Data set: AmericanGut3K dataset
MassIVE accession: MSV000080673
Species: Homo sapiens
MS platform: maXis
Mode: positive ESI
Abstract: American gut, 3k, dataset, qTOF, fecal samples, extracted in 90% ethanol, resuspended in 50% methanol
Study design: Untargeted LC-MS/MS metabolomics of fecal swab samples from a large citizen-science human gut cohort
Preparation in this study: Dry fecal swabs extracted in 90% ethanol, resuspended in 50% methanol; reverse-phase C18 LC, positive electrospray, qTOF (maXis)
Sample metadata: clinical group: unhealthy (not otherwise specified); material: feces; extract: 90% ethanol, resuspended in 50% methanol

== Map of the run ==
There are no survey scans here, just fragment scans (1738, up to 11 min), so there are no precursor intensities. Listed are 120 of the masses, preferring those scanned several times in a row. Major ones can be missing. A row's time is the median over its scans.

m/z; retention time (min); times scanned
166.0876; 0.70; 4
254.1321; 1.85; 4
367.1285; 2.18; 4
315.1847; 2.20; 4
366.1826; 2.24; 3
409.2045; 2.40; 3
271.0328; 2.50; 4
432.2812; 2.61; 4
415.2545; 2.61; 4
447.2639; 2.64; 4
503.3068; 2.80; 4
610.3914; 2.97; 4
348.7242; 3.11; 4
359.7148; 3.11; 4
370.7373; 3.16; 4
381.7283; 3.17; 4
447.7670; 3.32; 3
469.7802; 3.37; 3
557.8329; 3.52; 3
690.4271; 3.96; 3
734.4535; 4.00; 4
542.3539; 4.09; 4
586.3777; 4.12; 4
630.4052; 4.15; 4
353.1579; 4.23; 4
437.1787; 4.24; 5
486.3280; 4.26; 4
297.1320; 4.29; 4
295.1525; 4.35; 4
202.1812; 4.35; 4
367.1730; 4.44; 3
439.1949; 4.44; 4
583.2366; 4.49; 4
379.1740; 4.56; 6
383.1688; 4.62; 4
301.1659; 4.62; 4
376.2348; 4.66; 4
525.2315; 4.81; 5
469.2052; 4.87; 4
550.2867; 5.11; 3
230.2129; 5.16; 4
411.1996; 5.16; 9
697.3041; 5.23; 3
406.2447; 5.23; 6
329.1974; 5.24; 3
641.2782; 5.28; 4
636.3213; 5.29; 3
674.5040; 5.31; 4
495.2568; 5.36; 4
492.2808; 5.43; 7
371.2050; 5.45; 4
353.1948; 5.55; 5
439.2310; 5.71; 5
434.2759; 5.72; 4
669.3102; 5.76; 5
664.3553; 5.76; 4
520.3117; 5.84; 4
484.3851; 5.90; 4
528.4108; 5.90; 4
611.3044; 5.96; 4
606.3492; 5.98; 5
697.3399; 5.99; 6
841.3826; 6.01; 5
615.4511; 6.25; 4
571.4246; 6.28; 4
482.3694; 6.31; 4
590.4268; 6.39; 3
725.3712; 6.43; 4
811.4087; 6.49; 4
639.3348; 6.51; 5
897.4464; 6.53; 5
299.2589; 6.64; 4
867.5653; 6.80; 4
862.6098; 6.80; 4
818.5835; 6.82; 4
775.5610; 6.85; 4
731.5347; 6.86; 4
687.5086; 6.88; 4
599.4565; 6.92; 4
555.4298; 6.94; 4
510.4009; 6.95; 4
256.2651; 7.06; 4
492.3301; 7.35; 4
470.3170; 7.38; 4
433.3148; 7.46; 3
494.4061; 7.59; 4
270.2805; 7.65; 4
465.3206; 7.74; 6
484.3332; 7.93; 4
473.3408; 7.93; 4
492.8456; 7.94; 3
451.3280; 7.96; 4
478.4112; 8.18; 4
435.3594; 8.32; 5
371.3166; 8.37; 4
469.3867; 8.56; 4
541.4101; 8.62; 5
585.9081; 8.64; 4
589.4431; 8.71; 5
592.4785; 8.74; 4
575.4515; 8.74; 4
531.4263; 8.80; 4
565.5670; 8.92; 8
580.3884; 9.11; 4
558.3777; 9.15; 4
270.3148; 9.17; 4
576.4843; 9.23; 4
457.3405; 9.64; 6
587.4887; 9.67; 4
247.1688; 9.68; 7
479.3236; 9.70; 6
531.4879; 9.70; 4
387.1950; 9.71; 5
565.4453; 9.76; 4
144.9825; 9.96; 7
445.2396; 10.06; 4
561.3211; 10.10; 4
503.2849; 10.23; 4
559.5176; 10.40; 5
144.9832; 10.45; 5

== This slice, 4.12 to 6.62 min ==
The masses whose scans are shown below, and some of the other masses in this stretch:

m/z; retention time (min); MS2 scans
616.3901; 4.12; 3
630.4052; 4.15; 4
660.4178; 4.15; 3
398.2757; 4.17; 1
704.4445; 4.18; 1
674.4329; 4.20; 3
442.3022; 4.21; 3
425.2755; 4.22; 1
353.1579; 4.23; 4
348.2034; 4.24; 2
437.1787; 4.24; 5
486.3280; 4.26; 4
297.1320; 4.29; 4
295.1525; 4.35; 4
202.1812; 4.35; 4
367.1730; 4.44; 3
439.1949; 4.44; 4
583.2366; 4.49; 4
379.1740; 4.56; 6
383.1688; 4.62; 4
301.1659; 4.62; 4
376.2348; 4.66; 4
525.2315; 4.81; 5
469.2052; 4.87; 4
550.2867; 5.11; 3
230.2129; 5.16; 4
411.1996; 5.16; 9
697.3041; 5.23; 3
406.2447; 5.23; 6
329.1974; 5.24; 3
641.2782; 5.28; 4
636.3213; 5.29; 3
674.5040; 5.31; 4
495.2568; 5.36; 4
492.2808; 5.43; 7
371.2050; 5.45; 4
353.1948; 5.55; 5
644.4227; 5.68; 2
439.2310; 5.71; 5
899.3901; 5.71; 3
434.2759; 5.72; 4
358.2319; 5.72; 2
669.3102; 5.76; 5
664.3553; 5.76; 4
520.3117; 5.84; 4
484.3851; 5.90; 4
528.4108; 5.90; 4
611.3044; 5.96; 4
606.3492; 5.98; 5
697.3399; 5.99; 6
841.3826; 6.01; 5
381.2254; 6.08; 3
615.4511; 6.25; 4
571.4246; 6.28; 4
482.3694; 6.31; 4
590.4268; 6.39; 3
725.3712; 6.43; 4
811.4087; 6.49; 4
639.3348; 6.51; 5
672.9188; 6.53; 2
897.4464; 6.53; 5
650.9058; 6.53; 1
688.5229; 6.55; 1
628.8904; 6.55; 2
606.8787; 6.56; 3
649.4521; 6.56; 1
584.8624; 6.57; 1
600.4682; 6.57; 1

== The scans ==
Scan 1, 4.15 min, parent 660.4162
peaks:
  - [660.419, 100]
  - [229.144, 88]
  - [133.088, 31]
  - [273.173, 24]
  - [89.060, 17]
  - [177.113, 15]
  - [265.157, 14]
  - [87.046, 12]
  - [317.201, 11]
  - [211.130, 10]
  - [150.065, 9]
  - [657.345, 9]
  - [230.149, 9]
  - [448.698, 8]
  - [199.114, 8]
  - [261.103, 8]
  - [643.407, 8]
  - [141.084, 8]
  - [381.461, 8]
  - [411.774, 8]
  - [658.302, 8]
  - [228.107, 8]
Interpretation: Tentative composition C30H62NO14+.
Fragment ions: 89.060: C4H9O2+; 228.107: C7H18NO7+; 229.144: C12H21O4+; 265.157: C19H21O+; 273.173: C17H23NO2+•; 660.419: precursor

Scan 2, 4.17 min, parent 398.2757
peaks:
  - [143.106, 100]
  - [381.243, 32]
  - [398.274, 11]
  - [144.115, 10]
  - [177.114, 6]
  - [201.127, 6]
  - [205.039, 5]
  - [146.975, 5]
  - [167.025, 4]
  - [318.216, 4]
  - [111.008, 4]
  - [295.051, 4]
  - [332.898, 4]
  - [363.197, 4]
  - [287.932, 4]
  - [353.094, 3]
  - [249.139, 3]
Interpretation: Tentative composition C18H40NO8+. A better scan would help confirm this.
Fragment ions: 143.106: C8H15O2+; 201.127: C14H17O+; 398.274: precursor

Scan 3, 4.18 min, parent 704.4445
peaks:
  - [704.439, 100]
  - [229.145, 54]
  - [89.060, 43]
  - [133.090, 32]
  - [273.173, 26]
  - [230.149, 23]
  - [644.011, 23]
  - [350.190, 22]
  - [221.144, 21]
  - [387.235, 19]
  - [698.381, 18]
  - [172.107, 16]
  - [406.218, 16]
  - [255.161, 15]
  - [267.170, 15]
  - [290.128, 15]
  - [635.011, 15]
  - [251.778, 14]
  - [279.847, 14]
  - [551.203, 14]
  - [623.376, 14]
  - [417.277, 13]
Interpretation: Ion formula C32H66NO15+; adduct and structure open. A better scan would help confirm this.

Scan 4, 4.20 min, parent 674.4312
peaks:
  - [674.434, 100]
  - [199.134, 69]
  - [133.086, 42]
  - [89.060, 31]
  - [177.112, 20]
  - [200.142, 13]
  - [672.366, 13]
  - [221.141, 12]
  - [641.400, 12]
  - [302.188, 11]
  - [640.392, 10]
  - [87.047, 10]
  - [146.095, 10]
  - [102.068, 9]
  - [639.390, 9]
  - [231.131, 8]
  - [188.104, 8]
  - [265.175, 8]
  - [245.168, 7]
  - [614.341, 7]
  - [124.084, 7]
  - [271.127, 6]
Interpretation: Tentative composition C31H64NO14+. A better scan would help confirm this.
Fragment ions: 89.060: C4H9O2+; 199.134: C14H17N+•; 200.142: C14H18N+; 221.141: C13H19NO2+•; 302.188: C19H26O3+•; 639.390: C31H59O13+ (loss of H2O + NH3); 640.392: C30H58NO13+; 674.434: precursor

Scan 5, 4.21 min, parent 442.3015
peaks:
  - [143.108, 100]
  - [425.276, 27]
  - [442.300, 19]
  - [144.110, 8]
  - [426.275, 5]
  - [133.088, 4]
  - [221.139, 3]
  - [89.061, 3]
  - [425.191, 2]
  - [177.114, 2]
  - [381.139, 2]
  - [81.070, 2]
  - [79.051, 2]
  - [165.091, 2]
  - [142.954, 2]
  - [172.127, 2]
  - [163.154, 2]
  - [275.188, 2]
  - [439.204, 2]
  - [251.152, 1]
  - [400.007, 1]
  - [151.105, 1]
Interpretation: Tentative composition C20H44NO9+. Another ion of the same compound would help confirm this.

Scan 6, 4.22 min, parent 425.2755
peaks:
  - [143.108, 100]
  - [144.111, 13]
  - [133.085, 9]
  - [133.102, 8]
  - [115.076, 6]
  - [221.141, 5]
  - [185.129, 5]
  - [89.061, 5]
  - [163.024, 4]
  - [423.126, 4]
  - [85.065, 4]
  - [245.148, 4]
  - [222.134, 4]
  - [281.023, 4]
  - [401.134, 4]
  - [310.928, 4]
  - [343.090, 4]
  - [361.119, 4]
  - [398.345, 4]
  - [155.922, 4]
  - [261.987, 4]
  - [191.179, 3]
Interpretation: Tentative composition C20H41O9+. A better scan would help confirm this. Much of the strong signal is not assigned to this ion.

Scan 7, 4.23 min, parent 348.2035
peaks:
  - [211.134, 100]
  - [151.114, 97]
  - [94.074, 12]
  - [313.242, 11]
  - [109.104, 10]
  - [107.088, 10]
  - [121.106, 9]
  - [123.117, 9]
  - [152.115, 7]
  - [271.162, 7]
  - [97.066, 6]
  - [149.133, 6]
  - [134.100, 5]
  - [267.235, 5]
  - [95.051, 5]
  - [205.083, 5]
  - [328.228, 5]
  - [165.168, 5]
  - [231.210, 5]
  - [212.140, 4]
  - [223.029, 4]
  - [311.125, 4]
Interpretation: Tentative composition C16H30NO7+. A better scan would help confirm this. Much of the strong signal is not assigned to this ion.

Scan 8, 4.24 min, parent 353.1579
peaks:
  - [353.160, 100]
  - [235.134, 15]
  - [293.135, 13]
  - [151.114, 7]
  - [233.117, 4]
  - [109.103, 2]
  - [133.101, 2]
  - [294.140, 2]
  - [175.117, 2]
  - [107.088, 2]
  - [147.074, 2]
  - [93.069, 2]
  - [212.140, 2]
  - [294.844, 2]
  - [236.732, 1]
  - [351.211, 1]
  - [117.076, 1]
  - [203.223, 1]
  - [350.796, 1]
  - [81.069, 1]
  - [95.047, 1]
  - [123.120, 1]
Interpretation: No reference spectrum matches. No confident formula. Neutral losses: C2H4O2 to 293.135. By mass alone: 93.069 C7H9+, 81.069 C6H9+.

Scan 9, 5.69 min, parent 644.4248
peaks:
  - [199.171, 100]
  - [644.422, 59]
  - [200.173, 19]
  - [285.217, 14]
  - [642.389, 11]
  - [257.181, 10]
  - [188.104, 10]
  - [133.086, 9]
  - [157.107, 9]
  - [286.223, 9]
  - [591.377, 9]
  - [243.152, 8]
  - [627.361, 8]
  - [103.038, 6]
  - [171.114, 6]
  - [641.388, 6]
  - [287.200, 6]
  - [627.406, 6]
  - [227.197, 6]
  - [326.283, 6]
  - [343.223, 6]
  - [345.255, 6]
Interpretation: Tentative composition C30H62NO13+. A better scan would help confirm this. Much of the strong signal is not assigned to this ion.

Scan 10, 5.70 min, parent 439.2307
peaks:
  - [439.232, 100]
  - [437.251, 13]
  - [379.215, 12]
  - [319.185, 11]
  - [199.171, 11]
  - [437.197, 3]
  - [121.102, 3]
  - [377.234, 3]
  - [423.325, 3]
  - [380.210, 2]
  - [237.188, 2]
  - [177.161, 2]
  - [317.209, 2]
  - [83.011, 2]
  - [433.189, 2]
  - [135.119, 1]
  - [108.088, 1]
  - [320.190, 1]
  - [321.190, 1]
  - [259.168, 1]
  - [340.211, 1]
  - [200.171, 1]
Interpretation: Tentative composition C21H36NaO8+. A better scan would help confirm this.

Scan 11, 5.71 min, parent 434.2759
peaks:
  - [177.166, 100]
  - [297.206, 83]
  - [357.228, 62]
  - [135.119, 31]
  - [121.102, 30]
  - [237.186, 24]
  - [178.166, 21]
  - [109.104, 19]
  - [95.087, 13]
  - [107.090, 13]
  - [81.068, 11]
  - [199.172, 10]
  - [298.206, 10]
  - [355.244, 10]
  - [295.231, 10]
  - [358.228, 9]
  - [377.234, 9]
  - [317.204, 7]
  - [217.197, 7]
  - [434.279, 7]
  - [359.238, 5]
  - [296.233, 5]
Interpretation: Ion formula C21H40NO8+; adduct and structure open. A better scan would help confirm this. Much of the strong signal is not assigned to this ion.

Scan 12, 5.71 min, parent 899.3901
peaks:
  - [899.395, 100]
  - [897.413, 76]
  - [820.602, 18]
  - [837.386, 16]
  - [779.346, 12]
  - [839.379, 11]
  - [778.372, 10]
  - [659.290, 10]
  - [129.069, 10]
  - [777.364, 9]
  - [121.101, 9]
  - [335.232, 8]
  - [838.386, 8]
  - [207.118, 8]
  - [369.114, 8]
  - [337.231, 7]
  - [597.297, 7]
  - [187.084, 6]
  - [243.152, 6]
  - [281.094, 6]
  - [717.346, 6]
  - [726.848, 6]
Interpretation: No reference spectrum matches. No confident formula. By mass alone: 129.069 C10H9+, 121.101 C9H13+.

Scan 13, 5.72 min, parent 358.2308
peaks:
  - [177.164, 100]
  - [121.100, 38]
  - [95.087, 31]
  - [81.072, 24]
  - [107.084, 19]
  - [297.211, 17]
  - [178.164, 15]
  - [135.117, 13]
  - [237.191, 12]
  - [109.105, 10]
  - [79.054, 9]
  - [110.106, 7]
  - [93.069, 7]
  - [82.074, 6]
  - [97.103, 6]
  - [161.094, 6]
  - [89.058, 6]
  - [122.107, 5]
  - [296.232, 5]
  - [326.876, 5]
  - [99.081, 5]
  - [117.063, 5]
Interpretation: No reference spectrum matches. No confident formula. By mass alone: 135.117 C10H15+, 121.100 C9H13+, 99.081 C6H11O+, 93.069 C7H9+, 79.054 C6H7+.

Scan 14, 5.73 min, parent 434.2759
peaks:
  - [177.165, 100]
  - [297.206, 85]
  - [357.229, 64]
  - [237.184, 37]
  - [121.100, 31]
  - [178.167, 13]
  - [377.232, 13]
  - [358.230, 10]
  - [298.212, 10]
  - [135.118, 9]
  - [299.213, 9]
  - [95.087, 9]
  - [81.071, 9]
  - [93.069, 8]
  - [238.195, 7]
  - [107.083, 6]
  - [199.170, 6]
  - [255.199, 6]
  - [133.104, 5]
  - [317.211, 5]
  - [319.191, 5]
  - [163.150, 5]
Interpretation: Likely formula C21H36O8 ([M+NH4]+, ion C21H40NO8+). A better scan would help confirm this.
Fragment ions: 121.100: C9H13+; 237.184: C15H25O2+; 297.206: C17H29O4+; 317.211: C20H29O3+; 319.191: C19H27O4+; 357.229: C19H33O6+ (loss of C2H7NO2)
Structure candidates for C21H36O8 [M+NH4]+, most likely first: CC(=CCCC(C)OC1OC(CO)C(O)C(O)C1O)CCC1CC(=O)OC1(C)C (0.12); none of these (0.88)

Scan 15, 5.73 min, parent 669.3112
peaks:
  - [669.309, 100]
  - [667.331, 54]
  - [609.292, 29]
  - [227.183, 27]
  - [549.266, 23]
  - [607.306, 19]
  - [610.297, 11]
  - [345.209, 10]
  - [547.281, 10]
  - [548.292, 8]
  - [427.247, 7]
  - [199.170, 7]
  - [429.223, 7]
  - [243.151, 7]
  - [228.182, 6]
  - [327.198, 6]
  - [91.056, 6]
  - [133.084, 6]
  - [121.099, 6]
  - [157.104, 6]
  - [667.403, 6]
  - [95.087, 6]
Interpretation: Tentative composition C31H50NaO14+. A better scan would help confirm this.

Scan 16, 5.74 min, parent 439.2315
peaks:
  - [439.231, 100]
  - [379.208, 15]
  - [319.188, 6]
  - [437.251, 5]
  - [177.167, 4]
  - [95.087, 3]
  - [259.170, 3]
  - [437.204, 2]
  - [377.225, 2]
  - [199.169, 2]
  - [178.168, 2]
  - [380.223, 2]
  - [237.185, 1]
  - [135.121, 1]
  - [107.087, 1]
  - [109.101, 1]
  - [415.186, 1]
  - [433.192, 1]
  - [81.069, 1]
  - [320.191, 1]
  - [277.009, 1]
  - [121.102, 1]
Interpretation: Comes out with scan 14, and the two masses fit one molecule, C21H36O8, as [M+NH4]+ there and [M+Na]+ here. That would make the ion C21H36NaO8+.
Fragment ions: 81.069: C6H9+; 109.101: C8H13+; 121.102: C9H13+; 199.169: C12H23O2+; 237.185: C15H25O2+; 379.208: C19H32NaO6+ (loss of C2H4O2); 439.231: precursor

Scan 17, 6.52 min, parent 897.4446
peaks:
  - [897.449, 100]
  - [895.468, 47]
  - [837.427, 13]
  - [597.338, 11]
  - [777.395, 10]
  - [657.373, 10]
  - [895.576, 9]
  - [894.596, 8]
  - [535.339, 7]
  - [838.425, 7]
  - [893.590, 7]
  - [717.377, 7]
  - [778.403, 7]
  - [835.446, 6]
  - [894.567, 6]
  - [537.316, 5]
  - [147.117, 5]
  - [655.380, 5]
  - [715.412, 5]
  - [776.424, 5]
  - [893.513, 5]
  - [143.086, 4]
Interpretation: Tentative composition C43H70NaO18+. A better scan would help confirm this.

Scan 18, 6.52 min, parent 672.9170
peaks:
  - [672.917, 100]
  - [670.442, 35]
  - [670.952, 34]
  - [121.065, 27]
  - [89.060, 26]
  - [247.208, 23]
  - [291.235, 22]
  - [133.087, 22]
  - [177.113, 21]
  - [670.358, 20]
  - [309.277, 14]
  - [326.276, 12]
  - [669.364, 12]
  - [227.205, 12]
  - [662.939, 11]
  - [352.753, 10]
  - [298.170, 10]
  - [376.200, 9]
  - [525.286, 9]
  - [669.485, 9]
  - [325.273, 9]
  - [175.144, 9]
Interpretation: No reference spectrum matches. No confident formula. By mass alone: 121.065 C8H9O+, 89.060 C4H9O2+. Often a marker: 89.060 (polyethylene glycol unit); isomers are possible.

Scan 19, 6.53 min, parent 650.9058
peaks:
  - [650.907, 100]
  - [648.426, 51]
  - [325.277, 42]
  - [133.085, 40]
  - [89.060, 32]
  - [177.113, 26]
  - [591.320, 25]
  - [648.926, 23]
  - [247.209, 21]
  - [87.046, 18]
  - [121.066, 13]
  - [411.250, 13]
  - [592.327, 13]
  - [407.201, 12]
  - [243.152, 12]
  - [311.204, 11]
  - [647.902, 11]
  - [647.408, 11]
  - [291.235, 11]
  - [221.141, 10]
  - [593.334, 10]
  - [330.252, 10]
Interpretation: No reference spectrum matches. No confident formula. By mass alone: 89.060 C4H9O2+. Often a marker: 89.060 (polyethylene glycol unit); isomers are possible.

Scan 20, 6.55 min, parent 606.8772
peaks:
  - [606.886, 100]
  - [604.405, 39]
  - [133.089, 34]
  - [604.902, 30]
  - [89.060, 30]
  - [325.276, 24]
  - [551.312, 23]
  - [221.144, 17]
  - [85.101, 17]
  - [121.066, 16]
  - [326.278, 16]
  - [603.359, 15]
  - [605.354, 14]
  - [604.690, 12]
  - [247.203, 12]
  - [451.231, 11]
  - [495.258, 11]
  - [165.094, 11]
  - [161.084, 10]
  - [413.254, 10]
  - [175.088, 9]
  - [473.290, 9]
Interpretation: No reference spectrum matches. No confident formula. By mass alone: 89.060 C4H9O2+, 85.101 C6H13+. Often a marker: 89.060 (polyethylene glycol unit); isomers are possible.

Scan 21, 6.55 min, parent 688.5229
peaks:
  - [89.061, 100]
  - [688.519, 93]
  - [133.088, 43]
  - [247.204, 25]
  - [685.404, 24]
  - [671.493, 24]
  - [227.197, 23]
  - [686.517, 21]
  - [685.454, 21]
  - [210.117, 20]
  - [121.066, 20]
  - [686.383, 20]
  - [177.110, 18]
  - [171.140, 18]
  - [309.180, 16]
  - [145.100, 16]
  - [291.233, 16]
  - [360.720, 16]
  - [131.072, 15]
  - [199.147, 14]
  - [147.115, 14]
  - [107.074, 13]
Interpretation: Tentative composition C34H74NO12+.

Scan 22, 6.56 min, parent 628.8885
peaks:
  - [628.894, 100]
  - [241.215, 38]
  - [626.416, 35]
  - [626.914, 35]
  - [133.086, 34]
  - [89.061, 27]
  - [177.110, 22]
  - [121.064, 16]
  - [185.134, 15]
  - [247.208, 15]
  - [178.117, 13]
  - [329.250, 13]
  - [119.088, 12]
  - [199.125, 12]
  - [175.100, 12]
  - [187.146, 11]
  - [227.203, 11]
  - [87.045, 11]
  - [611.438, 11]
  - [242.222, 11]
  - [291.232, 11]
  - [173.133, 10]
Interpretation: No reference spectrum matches. No confident formula.

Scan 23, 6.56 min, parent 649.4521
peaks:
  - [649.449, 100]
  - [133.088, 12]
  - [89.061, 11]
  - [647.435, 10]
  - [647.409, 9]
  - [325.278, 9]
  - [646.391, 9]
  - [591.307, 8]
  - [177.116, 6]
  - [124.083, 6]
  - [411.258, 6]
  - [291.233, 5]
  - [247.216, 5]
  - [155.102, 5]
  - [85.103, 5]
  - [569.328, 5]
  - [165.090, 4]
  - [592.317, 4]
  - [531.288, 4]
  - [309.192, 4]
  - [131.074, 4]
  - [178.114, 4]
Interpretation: Tentative composition C32H66NaO11+. A better scan would help confirm this.

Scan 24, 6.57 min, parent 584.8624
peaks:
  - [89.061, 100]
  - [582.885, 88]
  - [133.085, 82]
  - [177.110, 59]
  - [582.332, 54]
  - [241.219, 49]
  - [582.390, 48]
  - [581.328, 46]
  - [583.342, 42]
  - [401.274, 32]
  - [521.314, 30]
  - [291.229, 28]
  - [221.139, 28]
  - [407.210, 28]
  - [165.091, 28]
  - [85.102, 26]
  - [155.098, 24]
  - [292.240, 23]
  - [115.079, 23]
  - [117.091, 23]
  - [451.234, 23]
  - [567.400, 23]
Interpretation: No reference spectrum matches. No confident formula. By mass alone: 85.102 C6H13+.

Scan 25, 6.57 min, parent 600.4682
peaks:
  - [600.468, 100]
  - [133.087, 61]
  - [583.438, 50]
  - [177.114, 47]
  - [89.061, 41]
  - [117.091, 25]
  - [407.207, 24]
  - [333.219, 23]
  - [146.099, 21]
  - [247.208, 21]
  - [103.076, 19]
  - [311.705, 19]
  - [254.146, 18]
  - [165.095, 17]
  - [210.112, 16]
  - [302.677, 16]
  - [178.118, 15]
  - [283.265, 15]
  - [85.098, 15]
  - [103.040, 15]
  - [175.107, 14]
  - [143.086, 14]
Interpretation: Ion formula C30H66NO10+; adduct and structure open. A better scan would help confirm this.

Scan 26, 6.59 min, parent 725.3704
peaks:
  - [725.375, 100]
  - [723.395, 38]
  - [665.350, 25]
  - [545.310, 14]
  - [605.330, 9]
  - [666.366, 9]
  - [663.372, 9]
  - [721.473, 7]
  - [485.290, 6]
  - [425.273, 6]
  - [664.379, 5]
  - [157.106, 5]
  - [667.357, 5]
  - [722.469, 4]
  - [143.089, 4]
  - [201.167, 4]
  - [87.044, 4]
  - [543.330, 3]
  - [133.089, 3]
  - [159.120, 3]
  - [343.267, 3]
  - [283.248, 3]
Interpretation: Tentative composition C35H58NaO14+. A better scan would help confirm this.

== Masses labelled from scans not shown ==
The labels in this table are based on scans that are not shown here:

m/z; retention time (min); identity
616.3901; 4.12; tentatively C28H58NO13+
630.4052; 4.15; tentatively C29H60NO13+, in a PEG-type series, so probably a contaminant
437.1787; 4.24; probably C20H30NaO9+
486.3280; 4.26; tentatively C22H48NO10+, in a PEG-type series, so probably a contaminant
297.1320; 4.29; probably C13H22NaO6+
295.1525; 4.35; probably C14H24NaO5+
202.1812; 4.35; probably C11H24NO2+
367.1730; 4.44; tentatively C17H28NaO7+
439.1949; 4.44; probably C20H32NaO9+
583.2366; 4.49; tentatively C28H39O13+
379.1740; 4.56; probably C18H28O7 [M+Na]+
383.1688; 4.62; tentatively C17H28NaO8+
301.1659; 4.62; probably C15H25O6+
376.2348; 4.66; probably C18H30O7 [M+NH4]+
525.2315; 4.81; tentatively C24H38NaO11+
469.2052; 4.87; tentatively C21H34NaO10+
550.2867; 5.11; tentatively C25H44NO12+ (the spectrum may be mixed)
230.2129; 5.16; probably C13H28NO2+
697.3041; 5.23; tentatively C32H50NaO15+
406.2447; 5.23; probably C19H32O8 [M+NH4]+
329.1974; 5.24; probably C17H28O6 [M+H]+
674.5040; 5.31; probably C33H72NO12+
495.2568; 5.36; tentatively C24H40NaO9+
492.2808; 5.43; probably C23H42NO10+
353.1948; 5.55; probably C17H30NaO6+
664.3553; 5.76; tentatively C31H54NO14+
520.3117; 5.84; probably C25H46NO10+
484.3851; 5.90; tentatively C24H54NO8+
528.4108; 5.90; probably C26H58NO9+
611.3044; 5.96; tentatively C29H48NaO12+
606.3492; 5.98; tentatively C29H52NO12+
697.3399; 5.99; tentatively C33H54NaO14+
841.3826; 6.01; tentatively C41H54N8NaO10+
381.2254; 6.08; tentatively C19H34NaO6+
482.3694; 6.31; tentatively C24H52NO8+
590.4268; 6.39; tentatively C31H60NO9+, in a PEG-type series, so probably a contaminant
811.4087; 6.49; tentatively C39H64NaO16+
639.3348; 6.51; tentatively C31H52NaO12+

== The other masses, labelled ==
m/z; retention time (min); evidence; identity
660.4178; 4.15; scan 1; tentatively C30H62NO14+
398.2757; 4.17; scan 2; tentatively C18H40NO8+, in a PEG-type series, so probably a contaminant
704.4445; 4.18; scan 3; probably C32H66NO15+
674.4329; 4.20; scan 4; tentatively C31H64NO14+, in a PEG-type series, so probably a contaminant
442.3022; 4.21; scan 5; tentatively C20H44NO9+, in a PEG-type series, so probably a contaminant
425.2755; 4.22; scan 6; tentatively C20H41O9+ (the spectrum may be mixed)
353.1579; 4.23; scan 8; unknown
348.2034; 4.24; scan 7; tentatively C16H30NO7+ (the spectrum may be mixed)
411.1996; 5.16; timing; probably [M+Na]+ of the molecule that gives 406.2447 (C19H32O8)
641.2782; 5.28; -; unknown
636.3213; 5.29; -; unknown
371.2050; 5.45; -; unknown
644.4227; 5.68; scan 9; tentatively C30H62NO13+ (the spectrum may be mixed)
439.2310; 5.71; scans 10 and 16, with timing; probably [M+Na]+ of the molecule that gives 434.2759 (C21H36O8)
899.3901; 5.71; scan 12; unknown
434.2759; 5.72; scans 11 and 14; probably C21H36O8 [M+NH4]+
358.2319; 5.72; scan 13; unknown
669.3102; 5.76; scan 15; tentatively C31H50NaO14+
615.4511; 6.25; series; probably an ethoxylated polymer, one of a series with steps of C2H4O
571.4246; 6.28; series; probably an ethoxylated polymer, one of a series with steps of C2H4O
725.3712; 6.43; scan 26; tentatively C35H58NaO14+
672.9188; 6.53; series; probably an ethoxylated polymer, one of a series with steps of C2H4O
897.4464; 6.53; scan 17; tentatively C43H70NaO18+
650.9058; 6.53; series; probably an ethoxylated polymer, one of a series with steps of C2H4O
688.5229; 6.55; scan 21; tentatively C34H74NO12+
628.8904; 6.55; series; probably an ethoxylated polymer, one of a series with steps of C2H4O
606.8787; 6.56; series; probably an ethoxylated polymer, one of a series with steps of C2H4O
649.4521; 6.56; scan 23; tentatively C32H66NaO11+
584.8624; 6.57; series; probably an ethoxylated polymer, one of a series with steps of C2H4O
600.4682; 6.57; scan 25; probably C30H66NO10+

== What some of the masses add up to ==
- At 5.23 min, 2 masses probably come from one molecule, C19H32O8: 406.2447 [M+NH4]+ and 411.1996 [M+Na]+.
- At 5.72 min, 2 masses probably come from one molecule, C21H36O8: 434.2759 [M+NH4]+ and 439.2310 [M+Na]+.